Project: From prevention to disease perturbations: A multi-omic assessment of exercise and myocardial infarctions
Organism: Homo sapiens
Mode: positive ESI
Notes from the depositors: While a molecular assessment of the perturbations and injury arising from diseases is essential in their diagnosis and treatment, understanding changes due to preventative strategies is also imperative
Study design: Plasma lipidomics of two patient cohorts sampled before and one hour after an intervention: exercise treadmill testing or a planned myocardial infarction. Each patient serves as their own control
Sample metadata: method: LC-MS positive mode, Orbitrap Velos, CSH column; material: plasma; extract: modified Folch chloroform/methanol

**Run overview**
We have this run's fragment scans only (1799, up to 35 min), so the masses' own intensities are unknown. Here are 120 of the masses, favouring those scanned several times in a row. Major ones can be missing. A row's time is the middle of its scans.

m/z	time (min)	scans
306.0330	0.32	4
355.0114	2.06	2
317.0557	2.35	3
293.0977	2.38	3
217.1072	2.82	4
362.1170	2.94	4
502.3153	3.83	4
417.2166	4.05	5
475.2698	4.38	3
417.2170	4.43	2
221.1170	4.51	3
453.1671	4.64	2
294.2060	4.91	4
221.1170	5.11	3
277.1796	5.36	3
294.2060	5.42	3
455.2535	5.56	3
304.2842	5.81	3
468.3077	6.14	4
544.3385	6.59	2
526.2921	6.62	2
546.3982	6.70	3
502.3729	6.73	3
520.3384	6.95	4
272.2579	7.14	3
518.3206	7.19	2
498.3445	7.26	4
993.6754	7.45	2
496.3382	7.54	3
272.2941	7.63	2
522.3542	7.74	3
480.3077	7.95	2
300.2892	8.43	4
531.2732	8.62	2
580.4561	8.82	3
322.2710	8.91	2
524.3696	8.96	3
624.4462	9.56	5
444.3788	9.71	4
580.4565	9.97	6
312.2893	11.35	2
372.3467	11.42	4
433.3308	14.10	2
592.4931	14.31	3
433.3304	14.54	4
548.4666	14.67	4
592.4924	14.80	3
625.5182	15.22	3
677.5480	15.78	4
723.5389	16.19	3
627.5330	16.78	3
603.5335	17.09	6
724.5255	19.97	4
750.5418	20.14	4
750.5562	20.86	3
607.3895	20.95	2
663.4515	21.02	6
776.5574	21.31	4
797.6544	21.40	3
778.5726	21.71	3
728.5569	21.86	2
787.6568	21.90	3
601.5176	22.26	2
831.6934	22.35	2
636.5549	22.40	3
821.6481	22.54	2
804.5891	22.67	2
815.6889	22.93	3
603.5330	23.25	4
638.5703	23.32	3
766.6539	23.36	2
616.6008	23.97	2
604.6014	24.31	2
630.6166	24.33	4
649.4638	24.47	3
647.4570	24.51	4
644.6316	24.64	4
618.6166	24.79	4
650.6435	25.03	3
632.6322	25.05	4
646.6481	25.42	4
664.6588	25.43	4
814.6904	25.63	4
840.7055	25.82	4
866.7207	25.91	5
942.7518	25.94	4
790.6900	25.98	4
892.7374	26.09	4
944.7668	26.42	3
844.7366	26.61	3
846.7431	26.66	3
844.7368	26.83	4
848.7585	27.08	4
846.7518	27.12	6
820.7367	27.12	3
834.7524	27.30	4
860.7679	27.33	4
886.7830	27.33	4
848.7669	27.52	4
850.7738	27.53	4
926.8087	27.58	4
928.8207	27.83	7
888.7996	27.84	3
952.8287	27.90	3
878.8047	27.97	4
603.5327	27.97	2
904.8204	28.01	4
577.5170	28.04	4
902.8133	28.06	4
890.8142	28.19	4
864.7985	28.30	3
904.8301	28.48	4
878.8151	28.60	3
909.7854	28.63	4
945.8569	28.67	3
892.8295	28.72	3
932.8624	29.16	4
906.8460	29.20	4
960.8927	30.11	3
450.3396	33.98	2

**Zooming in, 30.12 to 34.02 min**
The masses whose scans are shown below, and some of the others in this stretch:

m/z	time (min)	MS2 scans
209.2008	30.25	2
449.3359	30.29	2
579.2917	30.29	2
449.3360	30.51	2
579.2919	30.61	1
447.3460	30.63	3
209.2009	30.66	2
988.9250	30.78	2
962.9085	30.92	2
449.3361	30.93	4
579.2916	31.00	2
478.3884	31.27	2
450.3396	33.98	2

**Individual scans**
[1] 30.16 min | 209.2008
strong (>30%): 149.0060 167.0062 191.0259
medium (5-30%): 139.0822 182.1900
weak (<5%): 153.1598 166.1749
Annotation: The ion is C13H25N2+. A better scan would help confirm this. Much of the strong signal is not assigned to this ion.

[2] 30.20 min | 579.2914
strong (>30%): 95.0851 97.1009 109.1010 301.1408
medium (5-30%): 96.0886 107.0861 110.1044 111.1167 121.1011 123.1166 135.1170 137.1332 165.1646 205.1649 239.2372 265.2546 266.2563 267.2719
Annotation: Tentative composition C32H44NaO8+. Confidence 0.59.
Assigned peaks: 95.0851 C7H11+; 97.1009 C7H13+; 107.0861 C8H11+; 109.1010 C8H13+; 111.1167 C8H15+; 121.1011 C9H13+; 123.1166 C9H15+; 135.1170 C10H15+; 137.1332 C10H17+; 165.1646 C12H21+; 239.2372 C16H31O+; 301.1408 C16H22NaO4+

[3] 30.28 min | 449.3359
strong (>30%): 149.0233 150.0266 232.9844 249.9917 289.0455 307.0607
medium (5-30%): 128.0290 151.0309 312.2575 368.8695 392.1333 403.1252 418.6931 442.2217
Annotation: Tentative composition C26H45N2O4+. A better scan would help confirm this.

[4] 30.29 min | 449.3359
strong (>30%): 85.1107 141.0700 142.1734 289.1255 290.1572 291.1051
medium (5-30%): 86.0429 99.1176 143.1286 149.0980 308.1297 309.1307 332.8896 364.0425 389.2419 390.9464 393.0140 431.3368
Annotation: Tentative composition C26H45N2O4+. Much of the strong signal is not assigned to this ion.

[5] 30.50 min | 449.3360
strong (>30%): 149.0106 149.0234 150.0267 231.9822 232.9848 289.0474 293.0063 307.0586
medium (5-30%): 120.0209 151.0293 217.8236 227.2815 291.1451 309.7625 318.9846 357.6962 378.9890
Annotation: Tentative composition C26H45N2O4+. A better scan would help confirm this.

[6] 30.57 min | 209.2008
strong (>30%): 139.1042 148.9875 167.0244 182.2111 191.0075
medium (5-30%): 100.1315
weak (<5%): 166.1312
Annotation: Reads as siloxane background ion. A better scan would help confirm this. Confidence 0.87.

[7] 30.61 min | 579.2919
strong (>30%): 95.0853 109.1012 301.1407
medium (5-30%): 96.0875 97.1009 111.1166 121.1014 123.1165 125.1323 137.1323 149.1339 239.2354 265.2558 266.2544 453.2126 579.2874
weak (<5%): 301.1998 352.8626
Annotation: Tentative composition C32H44NaO8+. Confidence 0.59.
Assigned peaks: 95.0853 C7H11+; 97.1009 C7H13+; 109.1012 C8H13+; 111.1166 C8H15+; 121.1014 C9H13+; 123.1165 C9H15+; 125.1323 C9H17+; 137.1323 C10H17+; 301.1407 C16H22NaO4+; 301.1998 C16H29O5+; 579.2874 C32H44NaO8+ precursor

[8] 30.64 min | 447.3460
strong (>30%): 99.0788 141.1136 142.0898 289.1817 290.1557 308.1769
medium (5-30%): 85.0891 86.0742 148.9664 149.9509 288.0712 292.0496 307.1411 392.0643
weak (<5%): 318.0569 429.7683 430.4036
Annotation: Tentative composition C28H47O4+. A better scan would help confirm this. Much of the strong signal is not assigned to this ion.

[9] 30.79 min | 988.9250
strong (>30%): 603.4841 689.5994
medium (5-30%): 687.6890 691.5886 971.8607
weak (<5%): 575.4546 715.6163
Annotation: The ion is C63H122NO6+. A better scan would help confirm this.

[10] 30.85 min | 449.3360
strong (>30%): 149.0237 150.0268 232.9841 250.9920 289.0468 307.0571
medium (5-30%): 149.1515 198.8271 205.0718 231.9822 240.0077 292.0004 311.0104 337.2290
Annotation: Tentative composition C26H45N2O4+. A better scan would help confirm this.

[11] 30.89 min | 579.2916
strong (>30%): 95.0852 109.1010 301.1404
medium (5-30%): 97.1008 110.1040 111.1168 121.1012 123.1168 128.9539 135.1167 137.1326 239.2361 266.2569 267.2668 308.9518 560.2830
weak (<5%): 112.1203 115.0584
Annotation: Tentative composition C32H44NaO8+. Confidence 0.59.
Assigned peaks: 95.0852 C7H11+; 97.1008 C7H13+; 109.1010 C8H13+; 111.1168 C8H15+; 121.1012 C9H13+; 123.1168 C9H15+; 135.1167 C10H15+; 137.1326 C10H17+; 239.2361 C16H31O+; 301.1404 C16H22NaO4+

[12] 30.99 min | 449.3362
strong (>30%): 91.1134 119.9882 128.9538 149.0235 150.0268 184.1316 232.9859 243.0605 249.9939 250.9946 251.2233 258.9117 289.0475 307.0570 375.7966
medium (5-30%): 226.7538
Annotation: Tentative composition C26H45N2O4+.

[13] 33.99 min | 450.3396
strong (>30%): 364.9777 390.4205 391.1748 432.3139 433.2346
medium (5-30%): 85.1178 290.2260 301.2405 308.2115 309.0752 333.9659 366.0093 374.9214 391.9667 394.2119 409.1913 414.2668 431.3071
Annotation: Tentative composition C26H45N2O4+. What was isolated is the M+1 isotope of that ion.

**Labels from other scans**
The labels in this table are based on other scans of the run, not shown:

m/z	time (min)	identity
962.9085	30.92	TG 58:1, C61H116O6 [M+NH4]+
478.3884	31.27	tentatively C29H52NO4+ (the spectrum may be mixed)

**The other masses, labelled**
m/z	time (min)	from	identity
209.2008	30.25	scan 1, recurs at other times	probably C13H25N2+ (the spectrum may be mixed) (perhaps background, or a peak's tail)
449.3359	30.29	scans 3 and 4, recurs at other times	tentatively C26H45N2O4+ (perhaps background, or a peak's tail)
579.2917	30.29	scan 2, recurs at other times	tentatively C32H44NaO8+ (perhaps background, or a peak's tail)
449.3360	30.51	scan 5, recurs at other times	tentatively C26H45N2O4+ (perhaps background, or a peak's tail)
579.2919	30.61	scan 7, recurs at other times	tentatively C32H44NaO8+ (perhaps background, or a peak's tail)
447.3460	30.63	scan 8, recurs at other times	tentatively C28H47O4+ (the spectrum may be mixed) (perhaps background, or a peak's tail)
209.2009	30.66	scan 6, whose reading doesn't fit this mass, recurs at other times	unassigned (perhaps background, or a peak's tail)
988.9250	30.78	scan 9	probably C63H122NO6+
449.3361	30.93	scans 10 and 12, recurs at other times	tentatively C26H45N2O4+ (perhaps background, or a peak's tail)
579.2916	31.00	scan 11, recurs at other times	tentatively C32H44NaO8+ (perhaps background, or a peak's tail)
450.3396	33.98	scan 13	perhaps an isotope peak of C26H45N2O4+